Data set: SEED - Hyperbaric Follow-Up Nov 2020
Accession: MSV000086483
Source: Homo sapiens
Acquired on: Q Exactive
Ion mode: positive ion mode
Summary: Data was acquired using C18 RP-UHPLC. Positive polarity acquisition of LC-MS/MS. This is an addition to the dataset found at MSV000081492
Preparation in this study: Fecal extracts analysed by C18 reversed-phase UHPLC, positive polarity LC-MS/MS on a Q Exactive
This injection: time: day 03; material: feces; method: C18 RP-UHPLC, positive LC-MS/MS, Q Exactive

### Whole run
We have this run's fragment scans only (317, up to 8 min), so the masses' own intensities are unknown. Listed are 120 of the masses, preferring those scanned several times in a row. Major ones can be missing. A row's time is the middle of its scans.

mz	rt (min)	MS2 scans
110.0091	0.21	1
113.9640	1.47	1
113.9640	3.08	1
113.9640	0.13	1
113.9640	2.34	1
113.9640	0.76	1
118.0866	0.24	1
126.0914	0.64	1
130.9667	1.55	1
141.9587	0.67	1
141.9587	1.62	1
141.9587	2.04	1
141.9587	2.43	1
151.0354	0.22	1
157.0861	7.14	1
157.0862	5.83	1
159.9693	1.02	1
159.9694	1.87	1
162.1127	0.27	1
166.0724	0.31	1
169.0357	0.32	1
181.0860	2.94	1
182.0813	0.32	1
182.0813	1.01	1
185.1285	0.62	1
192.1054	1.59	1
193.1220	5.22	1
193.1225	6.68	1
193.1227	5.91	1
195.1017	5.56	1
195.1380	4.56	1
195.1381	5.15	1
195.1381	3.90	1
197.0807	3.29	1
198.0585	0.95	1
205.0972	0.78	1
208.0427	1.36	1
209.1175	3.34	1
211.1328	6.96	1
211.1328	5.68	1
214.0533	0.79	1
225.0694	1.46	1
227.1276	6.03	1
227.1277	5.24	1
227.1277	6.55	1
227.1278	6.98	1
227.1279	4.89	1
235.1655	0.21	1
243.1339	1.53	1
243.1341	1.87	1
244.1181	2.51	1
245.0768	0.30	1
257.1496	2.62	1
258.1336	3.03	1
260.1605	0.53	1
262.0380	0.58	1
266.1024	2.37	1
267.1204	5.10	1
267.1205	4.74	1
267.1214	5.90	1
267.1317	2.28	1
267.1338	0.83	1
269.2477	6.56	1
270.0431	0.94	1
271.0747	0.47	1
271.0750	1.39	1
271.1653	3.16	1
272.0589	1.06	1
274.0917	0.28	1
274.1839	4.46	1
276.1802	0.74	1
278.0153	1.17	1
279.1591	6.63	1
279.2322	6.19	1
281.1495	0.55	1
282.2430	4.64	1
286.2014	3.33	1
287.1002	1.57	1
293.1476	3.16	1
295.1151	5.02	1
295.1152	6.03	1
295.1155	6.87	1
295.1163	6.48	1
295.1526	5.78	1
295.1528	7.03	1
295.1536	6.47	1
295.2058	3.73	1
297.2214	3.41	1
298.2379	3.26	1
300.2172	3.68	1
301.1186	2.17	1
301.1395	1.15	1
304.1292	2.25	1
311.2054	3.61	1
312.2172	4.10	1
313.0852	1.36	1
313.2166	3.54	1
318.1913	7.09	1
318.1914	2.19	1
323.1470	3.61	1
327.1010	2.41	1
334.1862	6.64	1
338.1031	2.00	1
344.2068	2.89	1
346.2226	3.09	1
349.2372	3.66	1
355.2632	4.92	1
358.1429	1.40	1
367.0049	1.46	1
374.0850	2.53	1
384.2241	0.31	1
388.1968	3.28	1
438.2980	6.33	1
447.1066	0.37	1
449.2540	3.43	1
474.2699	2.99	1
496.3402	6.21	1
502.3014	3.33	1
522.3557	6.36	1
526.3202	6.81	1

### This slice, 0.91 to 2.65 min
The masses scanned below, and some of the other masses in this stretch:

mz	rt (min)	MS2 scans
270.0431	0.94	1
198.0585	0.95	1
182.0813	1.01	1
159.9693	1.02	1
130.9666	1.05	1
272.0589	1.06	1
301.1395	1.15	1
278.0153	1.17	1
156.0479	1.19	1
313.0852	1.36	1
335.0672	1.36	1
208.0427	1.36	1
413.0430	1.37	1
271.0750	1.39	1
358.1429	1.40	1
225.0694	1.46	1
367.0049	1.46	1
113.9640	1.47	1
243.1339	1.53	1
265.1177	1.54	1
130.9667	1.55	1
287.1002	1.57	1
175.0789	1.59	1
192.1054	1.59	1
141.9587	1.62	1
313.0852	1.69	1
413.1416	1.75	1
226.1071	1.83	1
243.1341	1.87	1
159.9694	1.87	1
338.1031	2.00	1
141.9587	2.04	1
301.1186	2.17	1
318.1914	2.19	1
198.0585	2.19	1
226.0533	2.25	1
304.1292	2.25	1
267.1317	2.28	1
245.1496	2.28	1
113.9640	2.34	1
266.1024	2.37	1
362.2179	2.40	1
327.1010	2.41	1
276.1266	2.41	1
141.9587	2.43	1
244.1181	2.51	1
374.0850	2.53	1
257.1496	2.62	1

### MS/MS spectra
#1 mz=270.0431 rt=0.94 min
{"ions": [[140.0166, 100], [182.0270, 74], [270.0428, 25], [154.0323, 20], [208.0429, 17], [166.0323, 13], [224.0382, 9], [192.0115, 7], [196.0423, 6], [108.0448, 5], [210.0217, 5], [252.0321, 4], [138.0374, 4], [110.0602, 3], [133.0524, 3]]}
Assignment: Tentatively 3-(5-acetamido-2-hydroxyphenyl)sulfanyl-2-oxopropanoic acid, CC(=O)Nc1ccc(O)c(SCC(=O)C(=O)O)c1 (C11H11NO5S, [M+H]+).
Candidates for C11H11NO5S [M+H]+, with the chance of each: 3-(5-acetamido-2-hydroxyphenyl)sulfanyl-2-oxopropanoic acid, CC(=O)Nc1ccc(O)c(SCC(=O)C(=O)O)c1 (53%); none of these (47%)
Peak assignments: m/z 108.0448 C6H6NO+; m/z 140.0166 C6H6NOS+; m/z 154.0323 C7H8NOS+; m/z 166.0323 C8H8NOS+; m/z 182.0270 C8H8NO2S+ (loss of C3H4O3); m/z 192.0115 C9H6NO2S+ (loss of C2H6O3); m/z 196.0423 C9H10NO2S+ (loss of C2H2O3); m/z 208.0429 C10H10NO2S+ (loss of CH2O3); m/z 210.0217 C9H8NO3S+ (loss of C2H4O2); m/z 224.0382 C10H10NO3S+ (loss of CH2O2); m/z 252.0321 C11H10NO4S+ (loss of H2O); m/z 270.0428 C11H12NO5S+ (precursor)

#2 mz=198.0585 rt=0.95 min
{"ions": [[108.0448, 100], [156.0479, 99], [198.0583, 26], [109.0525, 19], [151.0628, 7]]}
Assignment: Composition C9H12NO2S+; not identified further.
Peak assignments: m/z 108.0448 C6H6NO+ (loss of C3H6OS); m/z 109.0525 C6H7NO+•; m/z 156.0479 C7H10NOS+ (loss of C2H2O); m/z 198.0583 C9H12NO2S+ (precursor)

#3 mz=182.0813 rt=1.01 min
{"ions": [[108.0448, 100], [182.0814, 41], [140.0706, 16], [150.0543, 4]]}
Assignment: Tentatively N-(4-hydroxy-3-methoxyphenyl)acetamide, COc1cc(NC(C)=O)ccc1O (C9H11NO3, [M+H]+).
Candidates for C9H11NO3 [M+H]+, with the chance of each: N-(4-hydroxy-3-methoxyphenyl)acetamide, COc1cc(NC(C)=O)ccc1O (53%); N-(3-hydroxy-4-methoxyphenyl)acetamide, COc1ccc(NC(C)=O)cc1O (9%); none of these (38%)
Peak assignments: m/z 108.0448 C6H6NO+ (loss of C3H6O2); m/z 140.0706 C7H10NO2+ (loss of C2H2O); m/z 182.0814 C9H12NO3+ (precursor)

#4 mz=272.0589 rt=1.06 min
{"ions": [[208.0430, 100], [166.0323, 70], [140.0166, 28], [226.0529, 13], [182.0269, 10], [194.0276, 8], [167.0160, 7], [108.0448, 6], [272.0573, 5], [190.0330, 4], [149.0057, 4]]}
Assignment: C11H14NO5S+; most likely C11H13NO5S as [M+H]+. No structure assigned.
Candidates for C11H13NO5S [M+H]+, with the chance of each: CC(=O)Nc1ccc(O)c(SCC(O)C(=O)O)c1 (in silico) (22%); none of these (78%)
Peak assignments: m/z 108.0448 C6H6NO+; m/z 140.0166 C6H6NOS+; m/z 166.0323 C8H8NOS+; m/z 167.0160 C8H7O2S+; m/z 182.0269 C8H8NO2S+ (loss of C3H6O3); m/z 194.0276 C9H8NO2S+ (loss of C2H6O3); m/z 208.0430 C10H10NO2S+ (loss of CH2O2 + H2O); m/z 226.0529 C10H12NO3S+ (loss of CH2O2); m/z 272.0573 C11H14NO5S+ (precursor)

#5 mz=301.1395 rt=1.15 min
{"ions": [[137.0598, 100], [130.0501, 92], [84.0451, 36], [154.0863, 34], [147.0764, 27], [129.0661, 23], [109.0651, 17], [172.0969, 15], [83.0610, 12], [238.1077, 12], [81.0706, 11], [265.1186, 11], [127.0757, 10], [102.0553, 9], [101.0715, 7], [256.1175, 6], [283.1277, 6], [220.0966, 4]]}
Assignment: C13H21N2O6+; most likely C13H20N2O6 as [M+H]+. No structure assigned.
Peak assignments: m/z 81.0706 C6H9+; m/z 83.0610 C4H7N2+; m/z 84.0451 C4H6NO+; m/z 101.0715 C4H9N2O+; m/z 102.0553 C4H8NO2+; m/z 109.0651 C7H9O+; m/z 127.0757 C7H11O2+; m/z 129.0661 C5H9N2O2+; m/z 130.0501 C5H8NO3+; m/z 137.0598 C8H9O2+; m/z 147.0764 C5H11N2O3+; m/z 154.0863 C8H12NO2+; m/z 172.0969 C8H14NO3+; m/z 238.1077 C12H16NO4+ (loss of CH5NO2); m/z 256.1175 C12H18NO5+ (loss of CH3NO); m/z 265.1186 C13H17N2O4+ (loss of 2 H2O)

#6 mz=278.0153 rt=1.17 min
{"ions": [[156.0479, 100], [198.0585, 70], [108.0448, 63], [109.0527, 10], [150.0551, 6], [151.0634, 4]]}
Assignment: Tentatively 3-(methylthio)acetaminophen sulfate, CSc1cc(NC(C)=O)ccc1OS(=O)(=O)O (C9H11NO5S2, [M+H]+).
Candidates for C9H11NO5S2 [M+H]+, with the chance of each: 3-(methylthio)acetaminophen sulfate, CSc1cc(NC(C)=O)ccc1OS(=O)(=O)O (58%); none of these (42%)
Peak assignments: m/z 108.0448 C6H6NO+; m/z 109.0527 C6H7NO+•; m/z 150.0551 C8H8NO2+; m/z 156.0479 C7H10NOS+; m/z 198.0585 C9H12NO2S+ (loss of SO3)

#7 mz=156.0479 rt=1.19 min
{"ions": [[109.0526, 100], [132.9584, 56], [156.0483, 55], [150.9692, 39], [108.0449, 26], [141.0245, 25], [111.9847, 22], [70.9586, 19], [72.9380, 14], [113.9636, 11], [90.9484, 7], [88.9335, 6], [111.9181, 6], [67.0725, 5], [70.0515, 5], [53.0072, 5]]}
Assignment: Losses from the precursor: CH4S to 108.0449. Small ions: 108.0449 C6H6NO+.

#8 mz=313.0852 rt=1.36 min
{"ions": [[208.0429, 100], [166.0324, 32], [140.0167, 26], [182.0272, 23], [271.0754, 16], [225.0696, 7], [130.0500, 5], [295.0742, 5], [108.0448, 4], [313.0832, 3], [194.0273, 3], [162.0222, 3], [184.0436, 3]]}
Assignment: [M+H]+ of C13H16N2O5S, probably Acetaminophen mercapturate, CC(=O)Nc1ccc(O)c(SCC(NC(C)=O)C(=O)O)c1.
Candidates for C13H16N2O5S [M+H]+, with the chance of each: Acetaminophen mercapturate, CC(=O)Nc1ccc(O)c(SCC(NC(C)=O)C(=O)O)c1 (75%); none of these (25%)
Peak assignments: m/z 130.0500 C5H8NO3+ (*CC(NC(C)=O)C(=O)O); m/z 140.0167 C6H6NOS+; m/z 166.0324 C8H8NOS+; m/z 182.0272 C8H8NO2S+ (*Sc1cc(NC(C)=O)ccc1O); m/z 208.0429 C10H10NO2S+; m/z 225.0696 C10H13N2O2S+ (loss of C3H4O3); m/z 271.0754 C11H15N2O4S+ (loss of C2H2O); m/z 313.0832 C13H17N2O5S+ (precursor)

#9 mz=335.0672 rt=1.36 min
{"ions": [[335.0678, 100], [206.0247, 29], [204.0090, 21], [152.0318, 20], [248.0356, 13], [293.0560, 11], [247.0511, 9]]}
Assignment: Elutes with scan 8, and the two masses fit one molecule, C13H16N2O5S, as [M+H]+ there and [M+Na]+ here. [M+Na]+ of C13H16N2O5S, probably Acetaminophen mercapturate, CC(=O)Nc1ccc(O)c(SCC(NC(C)=O)C(=O)O)c1. Class: Carboxylic acids and derivatives.
Candidates for C13H16N2O5S [M+Na]+, with the chance of each: Acetaminophen mercapturate, CC(=O)Nc1ccc(O)c(SCC(NC(C)=O)C(=O)O)c1 (73%); none of these (27%)
Peak assignments: m/z 152.0318 C5H7NNaO3+; m/z 204.0090 C8H7NNaO2S+; m/z 206.0247 C8H9NNaO2S+; m/z 247.0511 C10H12N2NaO2S+ (loss of C3H4O3); m/z 248.0356 C10H11NNaO3S+ (loss of C3H5NO2); m/z 335.0678 C13H16N2NaO5S+ (precursor)

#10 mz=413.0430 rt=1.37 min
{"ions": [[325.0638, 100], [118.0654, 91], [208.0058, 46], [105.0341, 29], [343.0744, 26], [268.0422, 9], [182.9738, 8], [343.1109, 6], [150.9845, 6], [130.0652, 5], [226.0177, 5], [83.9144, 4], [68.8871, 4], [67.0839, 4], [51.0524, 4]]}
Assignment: Probably not a sample metabolite as such: iron adduct ion, FeC18H17N2O6+.

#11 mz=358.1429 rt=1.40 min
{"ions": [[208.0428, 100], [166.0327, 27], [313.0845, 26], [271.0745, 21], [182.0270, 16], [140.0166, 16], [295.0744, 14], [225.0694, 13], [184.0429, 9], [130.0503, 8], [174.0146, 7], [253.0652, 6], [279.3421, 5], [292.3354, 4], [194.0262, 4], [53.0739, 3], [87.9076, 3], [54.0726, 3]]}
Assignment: Losses from the precursor: C2H7N to 313.0845. Small ions: 130.0503 C5H8NO3+. Tentative formulas, best first: C15H24N3O5S+ 0.29.

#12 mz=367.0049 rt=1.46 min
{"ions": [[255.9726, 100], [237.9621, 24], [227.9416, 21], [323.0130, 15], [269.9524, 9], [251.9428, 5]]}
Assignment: Likely inorganic or metal-containing ion.

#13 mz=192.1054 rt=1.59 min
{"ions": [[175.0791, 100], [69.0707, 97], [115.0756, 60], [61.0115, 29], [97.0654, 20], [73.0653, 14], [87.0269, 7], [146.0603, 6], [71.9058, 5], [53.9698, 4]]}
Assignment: Composition C8H18NO2S+; not identified further.
Peak assignments: m/z 61.0115 C2H5S+; m/z 69.0707 C5H9+; m/z 73.0653 C4H9O+; m/z 87.0269 C4H7S+; m/z 97.0654 C6H9O+; m/z 115.0756 C6H11O2+ (loss of C2H7NS); m/z 175.0791 C8H15O2S+ (loss of NH3)

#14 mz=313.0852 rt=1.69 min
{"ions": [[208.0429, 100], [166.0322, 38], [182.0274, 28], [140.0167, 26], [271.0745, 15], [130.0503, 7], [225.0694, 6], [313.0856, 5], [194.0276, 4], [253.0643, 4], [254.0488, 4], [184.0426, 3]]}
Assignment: [M+H]+ of C13H16N2O5S, probably Acetaminophen mercapturate, CC(=O)Nc1ccc(O)c(SCC(NC(C)=O)C(=O)O)c1.
Candidates for C13H16N2O5S [M+H]+, with the chance of each: Acetaminophen mercapturate, CC(=O)Nc1ccc(O)c(SCC(NC(C)=O)C(=O)O)c1 (75%); none of these (25%)
Peak assignments: m/z 130.0503 C5H8NO3+ (*CC(NC(C)=O)C(=O)O); m/z 140.0167 C6H6NOS+; m/z 166.0322 C8H8NOS+; m/z 182.0274 C8H8NO2S+ (*Sc1cc(NC(C)=O)ccc1O); m/z 194.0276 C9H8NO2S+; m/z 208.0429 C10H10NO2S+; m/z 225.0694 C10H13N2O2S+ (loss of C3H4O3); m/z 253.0643 C11H13N2O3S+ (loss of C2H4O2); m/z 271.0745 C11H15N2O4S+ (loss of C2H2O); m/z 313.0856 C13H17N2O5S+ (precursor)

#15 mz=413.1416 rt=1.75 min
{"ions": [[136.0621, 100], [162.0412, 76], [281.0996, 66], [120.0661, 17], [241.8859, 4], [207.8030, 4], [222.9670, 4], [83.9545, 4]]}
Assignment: [M+H]+ of C15H20N6O8, probably N6-Threonylcarbamoyladenosine, CC(O)C(NC(=O)Nc1ncnc2c1ncn2C1OC(CO)C(O)C1O)C(=O)O. Class: Purine nucleosides.
Candidates for C15H20N6O8 [M+H]+, with the chance of each: N6-Threonylcarbamoyladenosine, CC(O)C(NC(=O)Nc1ncnc2c1ncn2C1OC(CO)C(O)C1O)C(=O)O (76%); none of these (24%)
Peak assignments: m/z 120.0661 C4H10NO3+ (*NC(C(=O)O)C(C)O); m/z 136.0621 C5H6N5+ protonated adenine; m/z 162.0412 C6H4N5O+; m/z 281.0996 C10H13N6O4+ (*n1cnc2c(NC(=O)NC(C(=O)O)C(C)O)ncnc21)

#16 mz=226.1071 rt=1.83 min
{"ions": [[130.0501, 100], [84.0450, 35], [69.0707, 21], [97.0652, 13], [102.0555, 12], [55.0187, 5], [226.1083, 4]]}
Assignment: Composition C11H16NO4+; not identified further.
Peak assignments: m/z 55.0187 C3H3O+; m/z 69.0707 C5H9+; m/z 84.0450 C4H6NO+; m/z 97.0652 C6H9O+; m/z 102.0555 C4H8NO2+; m/z 130.0501 C5H8NO3+ (loss of C6H8O); m/z 226.1083 C11H16NO4+ (precursor)

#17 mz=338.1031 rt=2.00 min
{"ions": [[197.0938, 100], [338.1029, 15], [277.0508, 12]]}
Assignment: Tentative formulas, best first: C17H18ClN3NaO+ 0.14.

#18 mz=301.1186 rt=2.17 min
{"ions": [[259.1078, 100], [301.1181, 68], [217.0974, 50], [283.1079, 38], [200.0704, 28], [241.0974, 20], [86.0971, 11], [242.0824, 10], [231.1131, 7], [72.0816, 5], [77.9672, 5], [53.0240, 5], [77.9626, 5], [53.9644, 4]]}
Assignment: C16H17N2O4+; most likely C16H16N2O4 as [M+H]+. No structure assigned.
Candidates for C16H16N2O4 [M+H]+, with the chance of each: CC(=O)Nc1ccc(O)c(-c2cc(NC(C)=O)ccc2O)c1 (27%); CC(=O)Nc1cc(-c2ccc(O)c(NC(C)=O)c2)ccc1O (15%); CC(=O)c1ccc(O)c(-c2cc(C(C)=O)c(N)c(N)c2O)c1 (5%); none of these (53%)
Peak assignments: m/z 72.0816 C4H10N+; m/z 200.0704 C12H10NO2+; m/z 217.0974 C12H13N2O2+ (loss of C4H4O2); m/z 231.1131 C13H15N2O2+ (loss of C3H2O2); m/z 241.0974 C14H13N2O2+ (loss of C2H4O2); m/z 242.0824 C14H12NO3+ (loss of C2H5NO); m/z 259.1078 C14H15N2O3+ (loss of C2H2O); m/z 283.1079 C16H15N2O3+ (loss of H2O); m/z 301.1181 C16H17N2O4+ (precursor)

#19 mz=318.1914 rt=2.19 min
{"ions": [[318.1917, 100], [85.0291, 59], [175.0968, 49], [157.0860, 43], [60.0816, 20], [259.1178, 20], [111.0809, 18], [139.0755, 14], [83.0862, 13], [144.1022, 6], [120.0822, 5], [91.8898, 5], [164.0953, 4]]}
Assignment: A weak lead: CAR 8:1;O2, C15H27NO6, [M+H]+.
Peak assignments: m/z 60.0816 C3H10N+; m/z 83.0862 C6H11+; m/z 85.0291 C4H5O2+; m/z 111.0809 C7H11O+; m/z 139.0755 C8H11O2+; m/z 144.1022 C7H14NO2+; m/z 157.0860 C8H13O3+; m/z 175.0968 C8H15O4+; m/z 259.1178 C12H19O6+ (loss of C3H9N); m/z 318.1917 C15H28NO6+ (precursor)

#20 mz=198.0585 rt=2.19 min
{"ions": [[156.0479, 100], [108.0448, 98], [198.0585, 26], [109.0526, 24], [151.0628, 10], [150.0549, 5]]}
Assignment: Composition C9H12NO2S+; not identified further.
Peak assignments: m/z 108.0448 C6H6NO+ (loss of C3H6OS); m/z 109.0526 C6H7NO+•; m/z 150.0549 C8H8NO2+ (loss of CH4S); m/z 151.0628 C8H9NO2+•; m/z 156.0479 C7H10NOS+ (loss of C2H2O); m/z 198.0585 C9H12NO2S+ (precursor)

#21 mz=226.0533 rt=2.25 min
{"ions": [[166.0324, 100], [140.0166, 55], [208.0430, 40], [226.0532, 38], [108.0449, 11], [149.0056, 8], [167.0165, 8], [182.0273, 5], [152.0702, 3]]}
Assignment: C10H12NO3S+; most likely C10H11NO3S as [M+H]+. No structure assigned.
Peak assignments: m/z 108.0449 C6H6NO+; m/z 140.0166 C6H6NOS+ (loss of C4H6O2); m/z 149.0056 C8H5OS+ (loss of C2H7NO2); m/z 166.0324 C8H8NOS+ (loss of C2H4O2); m/z 167.0165 C8H7O2S+ (loss of C2H5NO); m/z 182.0273 C8H8NO2S+ (loss of C2H4O); m/z 208.0430 C10H10NO2S+ (loss of H2O); m/z 226.0532 C10H12NO3S+ (precursor)

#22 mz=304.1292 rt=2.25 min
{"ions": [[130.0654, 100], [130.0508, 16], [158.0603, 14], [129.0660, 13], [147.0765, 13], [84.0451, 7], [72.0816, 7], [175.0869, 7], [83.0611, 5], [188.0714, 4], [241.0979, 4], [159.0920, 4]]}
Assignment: [M+H]+ of C15H17N3O4, probably indol-3-ylacetylglutamine, NC(=O)CCC(NC(=O)Cc1c[nH]c2ccccc12)C(=O)O. Class: Carboxylic acids and derivatives.
Candidates for C15H17N3O4 [M+H]+, with the chance of each: indol-3-ylacetylglutamine, NC(=O)CCC(NC(=O)Cc1c[nH]c2ccccc12)C(=O)O (71%); none of these (29%)
Peak assignments: m/z 72.0816 C4H10N+; m/z 83.0611 C4H7N2+; m/z 84.0451 C4H6NO+; m/z 129.0660 C5H9N2O2+; m/z 130.0508 C5H8NO3+ (*C(CCC(N)=O)C(=O)O); m/z 130.0654 C9H8N+ indolylmethyl (quinolinium); m/z 147.0765 C5H11N2O3+ (*NC(CCC(N)=O)C(=O)O); m/z 158.0603 C10H8NO+ (*C(=O)Cc1c[nH]c2ccccc12); m/z 175.0869 C10H11N2O+ (*NC(=O)Cc1c[nH]c2ccccc12); m/z 188.0714 C11H10NO2+

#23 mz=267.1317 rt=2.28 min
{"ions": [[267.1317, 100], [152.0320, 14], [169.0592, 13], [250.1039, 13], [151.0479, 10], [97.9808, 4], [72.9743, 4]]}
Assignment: [M+Na]+ of C11H20N2O4; probably hexanoylglutamine, CCCCCC(=O)NC(CCC(N)=O)C(=O)O or a near isomer.
Candidates for C11H20N2O4 [M+Na]+, with the chance of each: hexanoylglutamine, CCCCCC(=O)NC(CCC(N)=O)C(=O)O (35%); isocaproylglutamine, CC(C)CCC(=O)NC(CCC(N)=O)C(=O)O (7%); none of these (58%)
Peak assignments: m/z 151.0479 C5H8N2NaO2+; m/z 152.0320 C5H7NNaO3+; m/z 169.0592 C5H10N2NaO3+ (loss of C6H10O); m/z 267.1317 C11H20N2NaO4+ (precursor)

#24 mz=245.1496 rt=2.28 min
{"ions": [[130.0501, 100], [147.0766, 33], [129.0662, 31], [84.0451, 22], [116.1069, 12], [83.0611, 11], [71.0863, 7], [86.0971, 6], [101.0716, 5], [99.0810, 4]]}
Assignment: Elutes with scan 23, and together they fit one molecule, C11H20N2O4, as [M+Na]+ there and [M+H]+ here. From this scan alone: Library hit: CCCCCC(=O)NC(CCC(N)=O)C(=O)O; C11H20N2O4; [M+H]+.
Peak assignments: m/z 71.0863 C5H11+ (*CCCCC); m/z 83.0611 C4H7N2+; m/z 84.0451 C4H6NO+; m/z 99.0810 C6H11O+ (*C(=O)CCCCC); m/z 101.0716 C4H9N2O+; m/z 116.1069 C6H14NO+ (*NC(=O)CCCCC); m/z 129.0662 C5H9N2O2+; m/z 130.0501 C5H8NO3+ (*C(CCC(N)=O)C(=O)O); m/z 147.0766 C5H11N2O3+ (*NC(CCC(N)=O)C(=O)O)

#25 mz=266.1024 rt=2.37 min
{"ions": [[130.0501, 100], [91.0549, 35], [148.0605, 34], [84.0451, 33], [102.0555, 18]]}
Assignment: [M+H]+ of N-Phenylacetylglutamic acid (C13H15NO5); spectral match. O=C(O)CCC(NC(=O)Cc1ccccc1)C(=O)O.
Peak assignments: m/z 84.0451 C4H6NO+; m/z 91.0549 C7H7+ benzyl/tropylium; m/z 102.0555 C4H8NO2+; m/z 130.0501 C5H8NO3+; m/z 148.0605 C5H10NO4+ (*NC(CCC(=O)O)C(=O)O)

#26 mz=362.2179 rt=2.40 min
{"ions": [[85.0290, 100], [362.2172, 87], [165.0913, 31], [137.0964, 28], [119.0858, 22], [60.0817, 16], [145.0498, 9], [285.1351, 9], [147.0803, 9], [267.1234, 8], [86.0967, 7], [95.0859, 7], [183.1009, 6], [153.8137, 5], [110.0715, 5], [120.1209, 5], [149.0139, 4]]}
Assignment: A weak lead: CAR 10:1;O3, C17H31NO7, [M+H]+.
Peak assignments: m/z 60.0817 C3H10N+; m/z 85.0290 C4H5O2+; m/z 86.0967 C5H12N+; m/z 95.0859 C7H11+; m/z 119.0858 C9H11+; m/z 137.0964 C9H13O+; m/z 145.0498 C6H9O4+; m/z 147.0803 C10H11O+; m/z 165.0913 C10H13O2+; m/z 267.1234 C14H19O5+; m/z 362.2172 C17H32NO7+ (precursor)

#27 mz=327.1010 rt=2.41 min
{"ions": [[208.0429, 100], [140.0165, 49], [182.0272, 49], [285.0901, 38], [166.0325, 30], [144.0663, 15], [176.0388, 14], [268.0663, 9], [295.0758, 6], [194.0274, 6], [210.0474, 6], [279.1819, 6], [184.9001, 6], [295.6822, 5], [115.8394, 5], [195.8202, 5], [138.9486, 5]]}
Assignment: C14H19N2O5S+; most likely C14H18N2O5S as [M+H]+. No structure assigned.
Candidates for C14H18N2O5S [M+H]+, with the chance of each: COC(=O)C(CSc1cc(NC(C)=O)ccc1O)NC(C)=O (in silico) (22%); none of these (78%)
Peak assignments: m/z 140.0165 C6H6NOS+; m/z 144.0663 C6H10NO3+; m/z 166.0325 C8H8NOS+; m/z 176.0388 C6H10NO3S+; m/z 182.0272 C8H8NO2S+; m/z 194.0274 C9H8NO2S+; m/z 208.0429 C10H10NO2S+; m/z 285.0901 C12H17N2O4S+ (loss of C2H2O); m/z 295.0758 C13H15N2O4S+ (loss of CH4O)

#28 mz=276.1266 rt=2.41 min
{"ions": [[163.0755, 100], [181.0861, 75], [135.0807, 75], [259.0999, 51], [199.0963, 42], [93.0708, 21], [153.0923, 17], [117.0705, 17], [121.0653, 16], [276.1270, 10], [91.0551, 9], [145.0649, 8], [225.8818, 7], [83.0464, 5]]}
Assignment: C12H22NO4S+; most likely C12H18O4S as [M+NH4]+. No structure assigned.
Peak assignments: m/z 91.0551 C7H7+; m/z 93.0708 C7H9+; m/z 117.0705 C9H9+; m/z 121.0653 C8H9O+; m/z 135.0807 C9H11O+; m/z 145.0649 C10H9O+; m/z 153.0923 C9H13O2+; m/z 163.0755 C10H11O2+; m/z 181.0861 C10H13O3+; m/z 199.0963 C10H15O4+ (loss of C2H7NS); m/z 259.0999 C12H19O4S+ (loss of NH3); m/z 276.1270 C12H22NO4S+ (precursor)

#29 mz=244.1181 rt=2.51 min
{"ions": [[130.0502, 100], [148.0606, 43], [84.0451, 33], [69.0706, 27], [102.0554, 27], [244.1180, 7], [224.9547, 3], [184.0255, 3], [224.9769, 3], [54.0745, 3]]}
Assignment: C11H18NO5+; most likely C11H17NO5 as [M+H]+. No structure assigned. Class: Carboxylic acids and derivatives.
Peak assignments: m/z 69.0706 C5H9+; m/z 84.0451 C4H6NO+; m/z 102.0554 C4H8NO2+; m/z 130.0502 C5H8NO3+; m/z 148.0606 C5H10NO4+ (loss of C6H8O); m/z 244.1180 C11H18NO5+ (precursor)

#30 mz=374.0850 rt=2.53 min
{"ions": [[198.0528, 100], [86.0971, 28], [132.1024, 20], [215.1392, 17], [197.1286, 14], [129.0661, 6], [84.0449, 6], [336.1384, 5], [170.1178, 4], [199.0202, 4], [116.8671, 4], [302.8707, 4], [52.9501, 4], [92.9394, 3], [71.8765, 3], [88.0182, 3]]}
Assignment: Losses from the precursor: C6H8O6 to 198.0528. Small ions: 132.1024 C6H14NO2+, 129.0661 C5H9N2O2+, 84.0449 C4H6NO+.

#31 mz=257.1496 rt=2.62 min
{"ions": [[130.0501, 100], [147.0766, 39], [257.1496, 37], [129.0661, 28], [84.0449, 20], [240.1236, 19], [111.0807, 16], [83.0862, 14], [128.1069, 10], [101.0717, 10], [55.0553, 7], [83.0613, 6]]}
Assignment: C12H21N2O4+; most likely C12H20N2O4 as [M+H]+. No structure assigned.
Candidates for C12H20N2O4 [M+H]+, with the chance of each: N(2)-[(2E)-3-methylhex-2-enoyl]-glutamine, CCCC(C)=CC(=O)NC(CCC(N)=O)C(=O)O (17%); 5-amino-2-(hept-2-enoylamino)-5-oxopentanoic acid, CCCCC=CC(=O)NC(CCC(N)=O)C(=O)O (in silico) (6%); none of these (77%)
Peak assignments: m/z 55.0553 C4H7+; m/z 83.0613 C4H7N2+; m/z 83.0862 C6H11+; m/z 84.0449 C4H6NO+; m/z 101.0717 C4H9N2O+; m/z 111.0807 C7H11O+; m/z 128.1069 C7H14NO+; m/z 129.0661 C5H9N2O2+; m/z 130.0501 C5H8NO3+; m/z 147.0766 C5H11N2O3+; m/z 240.1236 C12H18NO4+ (loss of NH3); m/z 257.1496 C12H21N2O4+ (precursor)

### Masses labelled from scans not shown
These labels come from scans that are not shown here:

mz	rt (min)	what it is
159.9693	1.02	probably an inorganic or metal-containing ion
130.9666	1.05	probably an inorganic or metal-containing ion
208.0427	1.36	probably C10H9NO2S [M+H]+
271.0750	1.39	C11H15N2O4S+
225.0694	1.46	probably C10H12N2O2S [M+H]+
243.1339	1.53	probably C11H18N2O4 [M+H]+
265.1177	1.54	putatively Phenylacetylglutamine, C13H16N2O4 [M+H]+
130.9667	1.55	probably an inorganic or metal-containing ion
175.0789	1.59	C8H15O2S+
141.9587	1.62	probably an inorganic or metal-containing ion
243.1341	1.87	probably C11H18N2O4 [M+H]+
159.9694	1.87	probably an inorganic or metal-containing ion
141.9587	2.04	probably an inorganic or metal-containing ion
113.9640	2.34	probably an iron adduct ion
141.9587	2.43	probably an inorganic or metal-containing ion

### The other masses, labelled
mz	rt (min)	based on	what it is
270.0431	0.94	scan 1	tentatively 3-(5-acetamido-2-hydroxyphenyl)sulfanyl-2-oxopropanoic acid, C11H11NO5S [M+H]+
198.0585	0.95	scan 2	C9H12NO2S+
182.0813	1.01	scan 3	tentatively N-(4-hydroxy-3-methoxyphenyl)acetamide, C9H11NO3 [M+H]+
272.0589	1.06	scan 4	probably C11H13NO5S [M+H]+
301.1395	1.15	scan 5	probably C13H20N2O6 [M+H]+
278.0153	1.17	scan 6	tentatively 3-(methylthio)acetaminophen sulfate, C9H11NO5S2 [M+H]+
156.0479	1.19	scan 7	unlabelled
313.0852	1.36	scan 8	likely Acetaminophen mercapturate, C13H16N2O5S [M+H]+
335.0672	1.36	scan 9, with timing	probably [M+Na]+ of the molecule that gives 313.0852 (likely Acetaminophen mercapturate)
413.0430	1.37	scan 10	probably an iron adduct ion
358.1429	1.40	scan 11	unlabelled
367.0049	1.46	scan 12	probably an inorganic or metal-containing ion
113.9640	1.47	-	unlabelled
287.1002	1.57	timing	probably [M+Na]+ of the molecule that gives 265.1177 (putatively Phenylacetylglutamine)
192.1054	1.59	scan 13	C8H18NO2S+
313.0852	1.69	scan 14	likely Acetaminophen mercapturate, C13H16N2O5S [M+H]+
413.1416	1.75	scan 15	likely N6-Threonylcarbamoyladenosine, C15H20N6O8 [M+H]+
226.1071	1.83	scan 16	C11H16NO4+
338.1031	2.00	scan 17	unlabelled
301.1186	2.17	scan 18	probably C16H16N2O4 [M+H]+
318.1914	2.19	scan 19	tentatively CAR 8:1;O2, C15H27NO6 [M+H]+
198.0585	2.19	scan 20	C9H12NO2S+
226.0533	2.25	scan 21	probably C10H11NO3S [M+H]+
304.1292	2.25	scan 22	likely indol-3-ylacetylglutamine, C15H17N3O4 [M+H]+
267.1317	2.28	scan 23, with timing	likely hexanoylglutamine or an isomer, C11H20N2O4 [M+Na]+, though it may just be [M+Na]+ of the molecule that gives 245.1496 (putatively CCCCCC(=O)NC(CCC(N)=O)C(=O)O)
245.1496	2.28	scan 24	putatively CCCCCC(=O)NC(CCC(N)=O)C(=O)O, C11H20N2O4 [M+H]+
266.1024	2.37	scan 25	putatively N-Phenylacetylglutamic acid, C13H15NO5 [M+H]+
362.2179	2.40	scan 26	tentatively CAR 10:1;O3, C17H31NO7 [M+H]+
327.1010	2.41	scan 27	probably C14H18N2O5S [M+H]+
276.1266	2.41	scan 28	probably C12H18O4S [M+NH4]+
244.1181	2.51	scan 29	probably C11H17NO5 [M+H]+
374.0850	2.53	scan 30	unlabelled
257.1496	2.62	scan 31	probably C12H20N2O4 [M+H]+

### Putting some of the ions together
- At 1.36 min, 2 masses probably come from one molecule, likely Acetaminophen mercapturate (C13H16N2O5S): 313.0852 [M+H]+ and 335.0672 [M+Na]+.
- At 1.54 min, 2 masses probably come from one molecule, putatively Phenylacetylglutamine (C13H16N2O4): 265.1177 [M+H]+ and 287.1002 [M+Na]+.